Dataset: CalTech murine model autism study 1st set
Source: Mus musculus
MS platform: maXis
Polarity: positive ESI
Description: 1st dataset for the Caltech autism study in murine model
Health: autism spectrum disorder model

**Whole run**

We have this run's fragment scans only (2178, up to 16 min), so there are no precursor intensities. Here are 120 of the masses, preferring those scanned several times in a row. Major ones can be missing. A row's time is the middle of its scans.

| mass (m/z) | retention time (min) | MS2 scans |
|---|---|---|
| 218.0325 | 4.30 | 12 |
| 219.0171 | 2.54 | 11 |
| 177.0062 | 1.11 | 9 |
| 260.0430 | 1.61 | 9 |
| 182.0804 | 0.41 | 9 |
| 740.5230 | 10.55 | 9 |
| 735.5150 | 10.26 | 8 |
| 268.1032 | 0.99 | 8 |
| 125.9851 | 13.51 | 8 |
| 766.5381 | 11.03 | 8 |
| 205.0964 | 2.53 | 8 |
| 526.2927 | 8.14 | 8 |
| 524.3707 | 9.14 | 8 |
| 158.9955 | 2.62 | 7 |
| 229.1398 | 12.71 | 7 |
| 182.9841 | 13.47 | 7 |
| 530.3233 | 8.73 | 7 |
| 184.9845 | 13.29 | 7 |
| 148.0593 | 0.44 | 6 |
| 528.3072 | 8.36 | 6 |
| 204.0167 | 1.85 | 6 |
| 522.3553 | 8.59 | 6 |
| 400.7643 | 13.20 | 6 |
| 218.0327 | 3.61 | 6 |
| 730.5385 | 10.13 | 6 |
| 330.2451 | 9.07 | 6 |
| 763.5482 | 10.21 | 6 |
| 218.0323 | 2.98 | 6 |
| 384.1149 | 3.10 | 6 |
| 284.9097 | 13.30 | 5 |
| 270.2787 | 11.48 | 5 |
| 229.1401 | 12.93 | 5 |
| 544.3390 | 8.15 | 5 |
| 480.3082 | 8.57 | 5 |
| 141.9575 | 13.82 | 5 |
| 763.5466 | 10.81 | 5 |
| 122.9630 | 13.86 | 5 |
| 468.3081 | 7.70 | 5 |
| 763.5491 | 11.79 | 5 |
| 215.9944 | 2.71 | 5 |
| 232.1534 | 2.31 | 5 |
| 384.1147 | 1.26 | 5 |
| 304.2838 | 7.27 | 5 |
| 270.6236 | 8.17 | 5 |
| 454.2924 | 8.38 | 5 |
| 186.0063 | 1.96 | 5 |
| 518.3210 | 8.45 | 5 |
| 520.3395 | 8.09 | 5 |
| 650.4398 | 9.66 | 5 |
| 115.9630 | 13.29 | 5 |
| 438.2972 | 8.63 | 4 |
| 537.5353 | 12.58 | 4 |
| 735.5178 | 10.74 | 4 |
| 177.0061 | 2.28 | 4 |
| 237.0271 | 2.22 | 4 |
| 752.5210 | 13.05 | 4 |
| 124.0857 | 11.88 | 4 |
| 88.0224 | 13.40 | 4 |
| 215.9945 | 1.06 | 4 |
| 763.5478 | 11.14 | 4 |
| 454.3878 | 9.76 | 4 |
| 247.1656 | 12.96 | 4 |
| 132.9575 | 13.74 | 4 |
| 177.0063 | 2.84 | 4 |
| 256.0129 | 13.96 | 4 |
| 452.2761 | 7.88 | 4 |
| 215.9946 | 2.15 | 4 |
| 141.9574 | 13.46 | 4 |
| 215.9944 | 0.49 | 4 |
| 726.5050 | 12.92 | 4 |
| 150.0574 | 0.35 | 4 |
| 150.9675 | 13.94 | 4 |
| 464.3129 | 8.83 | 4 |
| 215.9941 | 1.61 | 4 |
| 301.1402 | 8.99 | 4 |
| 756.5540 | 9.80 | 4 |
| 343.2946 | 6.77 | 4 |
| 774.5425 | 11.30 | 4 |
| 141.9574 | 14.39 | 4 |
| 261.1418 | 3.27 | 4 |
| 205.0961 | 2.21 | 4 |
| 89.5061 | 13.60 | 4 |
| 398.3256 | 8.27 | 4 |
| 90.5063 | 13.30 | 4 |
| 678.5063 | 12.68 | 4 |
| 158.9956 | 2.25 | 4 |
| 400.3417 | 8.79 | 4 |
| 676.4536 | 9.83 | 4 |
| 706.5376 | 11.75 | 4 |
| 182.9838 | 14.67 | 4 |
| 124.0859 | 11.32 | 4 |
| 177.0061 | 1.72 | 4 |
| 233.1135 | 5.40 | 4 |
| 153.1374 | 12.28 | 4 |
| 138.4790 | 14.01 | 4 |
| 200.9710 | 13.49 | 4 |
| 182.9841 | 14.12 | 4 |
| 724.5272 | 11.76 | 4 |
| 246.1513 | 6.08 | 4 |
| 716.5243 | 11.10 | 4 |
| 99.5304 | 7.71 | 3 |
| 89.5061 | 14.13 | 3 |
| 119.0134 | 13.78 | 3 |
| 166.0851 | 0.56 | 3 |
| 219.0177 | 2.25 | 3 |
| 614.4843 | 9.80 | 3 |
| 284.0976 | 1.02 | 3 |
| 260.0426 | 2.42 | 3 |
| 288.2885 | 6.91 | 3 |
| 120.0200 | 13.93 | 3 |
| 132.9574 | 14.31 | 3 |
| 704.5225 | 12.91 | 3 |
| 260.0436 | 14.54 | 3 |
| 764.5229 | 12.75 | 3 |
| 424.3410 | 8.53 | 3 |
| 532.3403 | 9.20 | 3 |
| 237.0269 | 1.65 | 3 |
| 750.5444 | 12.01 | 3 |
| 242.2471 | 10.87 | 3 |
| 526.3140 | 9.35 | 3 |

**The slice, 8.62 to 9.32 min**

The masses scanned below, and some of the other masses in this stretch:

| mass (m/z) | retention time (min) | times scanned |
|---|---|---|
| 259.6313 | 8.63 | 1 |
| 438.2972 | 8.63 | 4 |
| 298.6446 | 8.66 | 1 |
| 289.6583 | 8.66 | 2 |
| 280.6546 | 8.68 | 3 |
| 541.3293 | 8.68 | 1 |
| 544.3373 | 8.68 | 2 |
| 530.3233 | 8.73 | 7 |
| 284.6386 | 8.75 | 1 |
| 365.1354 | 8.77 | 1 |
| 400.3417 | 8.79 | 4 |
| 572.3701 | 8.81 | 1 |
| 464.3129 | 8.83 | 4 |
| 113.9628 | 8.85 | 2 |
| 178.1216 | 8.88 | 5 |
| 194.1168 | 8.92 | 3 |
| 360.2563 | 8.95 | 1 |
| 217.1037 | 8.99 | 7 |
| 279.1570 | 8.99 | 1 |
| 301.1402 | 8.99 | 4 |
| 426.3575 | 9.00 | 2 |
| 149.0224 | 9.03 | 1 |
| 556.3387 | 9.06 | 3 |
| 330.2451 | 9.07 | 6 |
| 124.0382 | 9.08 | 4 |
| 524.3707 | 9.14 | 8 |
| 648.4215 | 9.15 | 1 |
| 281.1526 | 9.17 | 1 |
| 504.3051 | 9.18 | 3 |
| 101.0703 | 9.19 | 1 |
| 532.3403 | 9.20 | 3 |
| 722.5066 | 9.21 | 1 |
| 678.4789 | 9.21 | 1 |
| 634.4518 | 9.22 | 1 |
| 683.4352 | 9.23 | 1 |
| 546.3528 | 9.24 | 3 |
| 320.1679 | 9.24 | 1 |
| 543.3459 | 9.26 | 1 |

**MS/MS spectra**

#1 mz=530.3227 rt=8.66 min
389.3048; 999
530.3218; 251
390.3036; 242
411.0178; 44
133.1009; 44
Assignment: Fragments are those of a lysophosphatidylethanolamine. Mass fits LPE 22:4, C27H48NO7P, as [M+H]+.
Annotated peaks: 133.1009 C10H13+; 389.3048 C25H41O3+; 530.3218 precursor

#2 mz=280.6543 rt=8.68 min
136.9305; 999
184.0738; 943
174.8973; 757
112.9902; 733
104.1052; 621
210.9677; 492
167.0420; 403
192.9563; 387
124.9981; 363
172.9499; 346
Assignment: Likely inorganic or metal-containing ion. A better scan would help confirm this.

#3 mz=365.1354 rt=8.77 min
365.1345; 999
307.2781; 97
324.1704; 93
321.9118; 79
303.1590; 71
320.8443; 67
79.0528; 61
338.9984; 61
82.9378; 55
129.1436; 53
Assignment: Best ion formula, uncertain: C20H22NaO5+. Another ion of the same compound would help confirm this.

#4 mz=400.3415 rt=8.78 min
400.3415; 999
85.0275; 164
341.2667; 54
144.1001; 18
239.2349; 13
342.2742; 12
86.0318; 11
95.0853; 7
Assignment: Fragments are those of a acylcarnitine. Mass fits CAR 16:0, C23H45NO4, as [M+H]+.
Annotated peaks: 85.0275 C4H5O2+; 95.0853 C7H11+; 144.1001 C7H14NO2+; 239.2349 C16H31O+; 341.2667 C20H37O4+; 400.3415 precursor

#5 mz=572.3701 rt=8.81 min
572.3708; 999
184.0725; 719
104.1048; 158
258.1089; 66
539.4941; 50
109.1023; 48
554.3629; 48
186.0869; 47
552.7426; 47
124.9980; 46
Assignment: C30H55NO7P+; most likely C30H54NO7P as [M+H]+. No structure assigned.
Annotated peaks: 124.9980 C2H6O4P+; 184.0725 C5H15NO4P+; 186.0869 C5H17NO4P+; 258.1089 C8H21NO6P+; 572.3708 precursor

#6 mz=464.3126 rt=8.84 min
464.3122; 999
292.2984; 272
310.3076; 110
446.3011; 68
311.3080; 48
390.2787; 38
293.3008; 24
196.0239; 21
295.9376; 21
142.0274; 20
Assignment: A weak lead: LPE O-18:2, C23H46NO6P, [M+H]+.
Annotated peaks: 292.2984 C20H38N+; 310.3076 C20H40NO+; 446.3011 C23H45NO5P+; 464.3122 precursor

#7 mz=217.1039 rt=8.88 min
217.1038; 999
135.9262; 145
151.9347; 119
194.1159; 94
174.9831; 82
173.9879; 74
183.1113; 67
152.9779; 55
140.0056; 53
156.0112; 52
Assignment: Likely inorganic or metal-containing ion. A better scan would help confirm this.

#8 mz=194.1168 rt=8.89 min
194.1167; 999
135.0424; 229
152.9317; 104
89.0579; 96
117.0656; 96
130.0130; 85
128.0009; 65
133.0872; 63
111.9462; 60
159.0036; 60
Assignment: C11H16NO2+; most likely C11H15NO2 as [M+H]+. No structure assigned.

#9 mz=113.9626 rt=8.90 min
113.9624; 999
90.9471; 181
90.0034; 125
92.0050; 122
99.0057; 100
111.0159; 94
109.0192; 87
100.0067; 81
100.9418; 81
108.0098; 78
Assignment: Reads as iron adduct ion (FeC2H4NO+).

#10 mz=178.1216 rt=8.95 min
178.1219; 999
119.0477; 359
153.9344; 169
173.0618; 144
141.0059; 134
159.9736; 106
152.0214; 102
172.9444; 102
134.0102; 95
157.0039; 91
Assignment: Ion formula C11H16NO+; adduct and structure open. A better scan would help confirm this.

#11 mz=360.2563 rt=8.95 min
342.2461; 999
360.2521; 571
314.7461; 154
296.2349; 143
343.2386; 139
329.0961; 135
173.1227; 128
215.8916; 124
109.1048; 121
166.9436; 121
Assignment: Best ion formula, uncertain: C19H38NO3S+.

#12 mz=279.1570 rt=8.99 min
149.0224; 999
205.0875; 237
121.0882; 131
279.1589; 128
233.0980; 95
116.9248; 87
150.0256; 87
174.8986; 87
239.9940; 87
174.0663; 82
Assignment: [M+H]+ of C16H22O4; a weak lead is Dibutyl phthalate, CCCCOC(=O)c1ccccc1C(=O)OCCCC or something close to it.
Candidates for C16H22O4 [M+H]+, with the chance of each: Dibutyl phthalate, CCCCOC(=O)c1ccccc1C(=O)OCCCC, p=0.35; Butyl isobutyl phthalate, CCCCOC(=O)c1ccccc1C(=O)OCC(C)C, p=0.03; none of these, p=0.62
Annotated peaks: 149.0224 C8H5O3+; 279.1589 precursor

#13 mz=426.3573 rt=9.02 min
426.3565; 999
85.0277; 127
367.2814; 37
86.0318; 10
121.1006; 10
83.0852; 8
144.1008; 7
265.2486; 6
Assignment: Ion formula C25H48NO4+; adduct and structure open.
Annotated peaks: 83.0852 C6H11+; 85.0277 C4H5O2+; 121.1006 C9H13+; 144.1008 C7H14NO2+; 367.2814 C22H39O4+; 426.3565 precursor

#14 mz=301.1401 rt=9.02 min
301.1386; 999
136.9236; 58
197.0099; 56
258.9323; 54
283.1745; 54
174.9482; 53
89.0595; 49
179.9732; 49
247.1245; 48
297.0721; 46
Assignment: Appears at about the same time as scan 12, and together they fit one molecule, C16H22O4, as [M+H]+ there and [M+Na]+ here. That would make the ion C16H22NaO4+.

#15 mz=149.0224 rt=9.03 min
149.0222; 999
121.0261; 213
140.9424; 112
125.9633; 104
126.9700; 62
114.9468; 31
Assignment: Best ion formula, uncertain: C8H5O3+. A better scan would help confirm this.

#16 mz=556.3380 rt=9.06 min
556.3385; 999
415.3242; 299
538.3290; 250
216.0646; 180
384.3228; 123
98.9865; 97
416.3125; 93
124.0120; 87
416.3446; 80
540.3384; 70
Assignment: Best ion formula, uncertain: C29H51NO7P+.

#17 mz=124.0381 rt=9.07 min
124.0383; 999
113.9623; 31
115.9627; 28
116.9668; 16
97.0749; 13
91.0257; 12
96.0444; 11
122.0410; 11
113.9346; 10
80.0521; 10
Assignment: Best ion formula, uncertain: C6H6NO2+. A better scan would help confirm this.

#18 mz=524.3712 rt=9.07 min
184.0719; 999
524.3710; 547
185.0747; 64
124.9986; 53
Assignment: Ion formula C26H55NO7P+; adduct and structure open.
Annotated peaks: 124.9986 C2H6O4P+; 184.0719 C5H15NO4P+; 524.3710 precursor

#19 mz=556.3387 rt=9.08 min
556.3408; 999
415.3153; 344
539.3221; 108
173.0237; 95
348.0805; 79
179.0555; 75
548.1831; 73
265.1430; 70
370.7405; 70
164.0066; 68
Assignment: Lipid: LPE 24:5 (C29H50NO7P, [M+H]+). Double-bond position and branching are not determined.
Annotated peaks: 179.0555 C9H9NO3+•; 265.1430 C15H21O4+; 415.3153 C27H43O3+; 556.3408 precursor

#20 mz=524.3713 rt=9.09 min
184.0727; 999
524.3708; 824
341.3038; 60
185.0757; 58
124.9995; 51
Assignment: Ion formula C26H55NO7P+; adduct and structure open.
Annotated peaks: 124.9995 C2H6O4P+; 184.0727 C5H15NO4P+; 341.3038 C21H41O3+; 524.3708 precursor

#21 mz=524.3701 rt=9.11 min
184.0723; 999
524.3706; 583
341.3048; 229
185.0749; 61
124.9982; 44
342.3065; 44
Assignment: Ion formula C26H55NO7P+; adduct and structure open.
Annotated peaks: 124.9982 C2H6O4P+; 184.0723 C5H15NO4P+; 341.3048 C21H41O3+; 524.3706 precursor

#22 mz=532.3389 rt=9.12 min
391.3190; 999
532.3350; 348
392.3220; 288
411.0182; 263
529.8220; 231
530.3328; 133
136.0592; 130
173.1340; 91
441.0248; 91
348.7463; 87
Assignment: LPE 22:3, C27H50NO7P, [M+H]+; lysophosphatidylethanolamine by its class-specific fragments. The chain is known only by its carbons and double bonds.
Annotated peaks: 136.0592 C4H10NO4+; 391.3190 C25H43O3+

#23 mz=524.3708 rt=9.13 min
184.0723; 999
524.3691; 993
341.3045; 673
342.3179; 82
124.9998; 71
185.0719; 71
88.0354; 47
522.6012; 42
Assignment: Ion formula C26H55NO7P+; adduct and structure open. Likely class: Glycerophospholipids.
Annotated peaks: 124.9998 C2H6O4P+; 184.0723 C5H15NO4P+; 341.3045 C21H41O3+; 524.3691 precursor

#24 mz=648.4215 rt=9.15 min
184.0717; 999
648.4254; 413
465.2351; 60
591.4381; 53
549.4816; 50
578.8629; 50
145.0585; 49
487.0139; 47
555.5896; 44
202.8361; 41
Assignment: Best ion formula, uncertain: C33H63NO9P+.
Annotated peaks: 184.0717 C5H15NO4P+; 648.4254 precursor

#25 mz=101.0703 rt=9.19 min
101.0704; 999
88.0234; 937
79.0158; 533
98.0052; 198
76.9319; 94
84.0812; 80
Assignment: Best ion formula, uncertain: C4H9N2O+. A better scan would help confirm this. Much of the strong signal is not assigned to this ion.

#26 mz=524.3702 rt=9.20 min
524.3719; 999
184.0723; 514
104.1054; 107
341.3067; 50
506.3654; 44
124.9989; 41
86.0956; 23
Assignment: Level 3: LPC 18:0 | C26H54NO7P | [M+H]+.
Annotated peaks: 86.0956 C5H12N+; 104.1054 C5H14NO+; 124.9989 C2H6O4P+; 184.0723 C5H15NO4P+; 524.3719 precursor

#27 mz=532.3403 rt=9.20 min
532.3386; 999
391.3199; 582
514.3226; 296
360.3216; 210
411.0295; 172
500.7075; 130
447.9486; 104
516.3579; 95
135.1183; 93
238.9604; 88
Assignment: LPE 22:3, C27H50NO7P, [M+H]+; lysophosphatidylethanolamine by its class-specific fragments.
Annotated peaks: 391.3199 C25H43O3+; 514.3226 C27H49NO6P+; 532.3386 precursor

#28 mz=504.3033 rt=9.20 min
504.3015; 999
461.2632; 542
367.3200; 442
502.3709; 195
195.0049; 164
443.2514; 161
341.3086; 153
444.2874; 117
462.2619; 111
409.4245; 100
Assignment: Ion formula C23H48NNaO7P+; adduct and structure open. A better scan would help confirm this.

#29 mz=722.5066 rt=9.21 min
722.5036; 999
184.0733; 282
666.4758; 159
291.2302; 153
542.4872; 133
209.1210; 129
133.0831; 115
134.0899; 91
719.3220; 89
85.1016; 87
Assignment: Level 4: C41H73NO7P+.
Annotated peaks: 85.1016 C6H13+; 291.2302 C19H31O2+; 722.5036 precursor

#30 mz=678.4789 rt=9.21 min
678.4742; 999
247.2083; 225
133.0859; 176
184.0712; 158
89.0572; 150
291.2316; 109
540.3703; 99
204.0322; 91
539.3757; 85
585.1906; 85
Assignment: Unassigned.

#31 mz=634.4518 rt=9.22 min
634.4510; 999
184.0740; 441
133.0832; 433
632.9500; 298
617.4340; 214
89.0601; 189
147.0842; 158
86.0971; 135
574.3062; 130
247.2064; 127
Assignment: Unassigned.

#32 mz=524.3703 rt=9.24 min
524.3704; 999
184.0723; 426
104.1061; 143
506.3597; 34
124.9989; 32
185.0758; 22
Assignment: Level 3: LPC 18:0 | C26H54NO7P | [M+H]+.
Annotated peaks: 104.1061 C5H14NO+; 124.9989 C2H6O4P+; 184.0723 C5H15NO4P+; 506.3597 C26H53NO6P+; 524.3704 precursor

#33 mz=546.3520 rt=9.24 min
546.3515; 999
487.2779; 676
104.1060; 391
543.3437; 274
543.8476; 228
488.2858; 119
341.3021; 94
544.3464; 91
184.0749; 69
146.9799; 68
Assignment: Ion formula C26H54NNaO7P+; adduct and structure open.
Annotated peaks: 104.1060 C5H14NO+; 146.9799 C2H5NaO4P+; 184.0749 C12H10NO+; 341.3021 C21H41O3+; 487.2779 C23H45NaO7P+; 546.3515 precursor

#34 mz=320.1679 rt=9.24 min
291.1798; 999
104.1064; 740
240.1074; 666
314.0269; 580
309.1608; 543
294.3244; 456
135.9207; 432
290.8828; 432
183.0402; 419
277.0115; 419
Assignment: Not annotated.

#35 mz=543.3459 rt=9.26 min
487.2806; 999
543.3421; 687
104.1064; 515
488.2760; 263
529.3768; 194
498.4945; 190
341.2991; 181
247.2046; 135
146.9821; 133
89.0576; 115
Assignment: Mass differences fit C4H8 to 487.2806.

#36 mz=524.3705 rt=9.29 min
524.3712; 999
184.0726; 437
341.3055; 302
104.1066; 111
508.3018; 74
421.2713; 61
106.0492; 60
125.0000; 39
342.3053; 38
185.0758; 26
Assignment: lysophosphatidylcholine; LPC 18:0; C26H54NO7P; [M+H]+. The spectrum gives chain length, not branching or attachment site.
Annotated peaks: 104.1066 C5H14NO+; 106.0492 C3H8NO3+; 125.0000 C2H6O4P+; 184.0726 C5H15NO4P+; 524.3712 precursor

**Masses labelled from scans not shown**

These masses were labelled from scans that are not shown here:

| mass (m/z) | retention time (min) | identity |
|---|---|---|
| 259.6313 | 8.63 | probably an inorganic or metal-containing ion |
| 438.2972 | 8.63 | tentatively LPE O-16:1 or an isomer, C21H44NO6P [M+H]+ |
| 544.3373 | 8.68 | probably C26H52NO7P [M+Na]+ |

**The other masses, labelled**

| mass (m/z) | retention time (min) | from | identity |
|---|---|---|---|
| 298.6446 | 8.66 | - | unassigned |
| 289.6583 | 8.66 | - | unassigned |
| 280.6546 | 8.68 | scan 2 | probably an inorganic or metal-containing ion |
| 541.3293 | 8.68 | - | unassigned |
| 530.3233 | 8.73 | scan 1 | LPE 22:4, C27H48NO7P [M+H]+ |
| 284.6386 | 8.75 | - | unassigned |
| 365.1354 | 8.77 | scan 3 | tentatively C20H22NaO5+ |
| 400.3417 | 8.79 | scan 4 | CAR 16:0, C23H45NO4 [M+H]+ |
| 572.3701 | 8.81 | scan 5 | probably C30H54NO7P [M+H]+ |
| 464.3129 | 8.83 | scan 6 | tentatively LPE O-18:2, C23H46NO6P [M+H]+ |
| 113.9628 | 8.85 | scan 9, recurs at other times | probably an iron adduct ion (perhaps background, or a peak's tail) |
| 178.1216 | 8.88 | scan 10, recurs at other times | probably C11H16NO+ (perhaps background, or a peak's tail) |
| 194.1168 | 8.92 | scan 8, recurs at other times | probably C11H15NO2 [M+H]+ (perhaps background, or a peak's tail) |
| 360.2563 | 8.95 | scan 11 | tentatively C19H38NO3S+ |
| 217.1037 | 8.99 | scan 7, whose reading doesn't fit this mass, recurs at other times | unassigned (perhaps background, or a peak's tail) |
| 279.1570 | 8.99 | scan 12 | tentatively Dibutyl phthalate or an isomer, C16H22O4 [M+H]+, usually a lab contaminant |
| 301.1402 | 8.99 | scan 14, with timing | probably [M+Na]+ of the molecule that gives 279.1570 (tentatively Dibutyl phthalate or an isomer), usually a lab contaminant |
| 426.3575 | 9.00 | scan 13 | C25H48NO4+ |
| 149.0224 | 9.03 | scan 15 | tentatively C8H5O3+ |
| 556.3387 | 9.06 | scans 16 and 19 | LPE 24:5, C29H50NO7P [M+H]+ |
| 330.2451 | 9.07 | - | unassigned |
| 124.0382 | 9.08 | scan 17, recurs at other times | tentatively C6H6NO2+ (perhaps background, or a peak's tail) |
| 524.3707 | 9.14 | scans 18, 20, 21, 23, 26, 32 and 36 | LPC 18:0, C26H54NO7P [M+H]+ |
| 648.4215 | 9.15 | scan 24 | tentatively C33H63NO9P+ |
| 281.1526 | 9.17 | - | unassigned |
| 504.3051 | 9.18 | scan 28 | probably C23H48NNaO7P+ |
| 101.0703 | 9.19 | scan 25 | tentatively C4H9N2O+ (the spectrum may be mixed) |
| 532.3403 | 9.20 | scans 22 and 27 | LPE 22:3, C27H50NO7P [M+H]+ |
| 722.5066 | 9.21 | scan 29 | C41H73NO7P+ |
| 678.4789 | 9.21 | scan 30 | unassigned |
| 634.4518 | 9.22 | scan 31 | unassigned |
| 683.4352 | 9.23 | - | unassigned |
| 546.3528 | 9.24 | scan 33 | C26H54NNaO7P+ |
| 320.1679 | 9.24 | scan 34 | unassigned |
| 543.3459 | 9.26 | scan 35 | unassigned |

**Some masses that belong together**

- At 8.99 min, 2 masses probably come from one molecule, tentatively Dibutyl phthalate or an isomer (C16H22O4), usually a lab contaminant: 279.1570 [M+H]+ and 301.1402 [M+Na]+.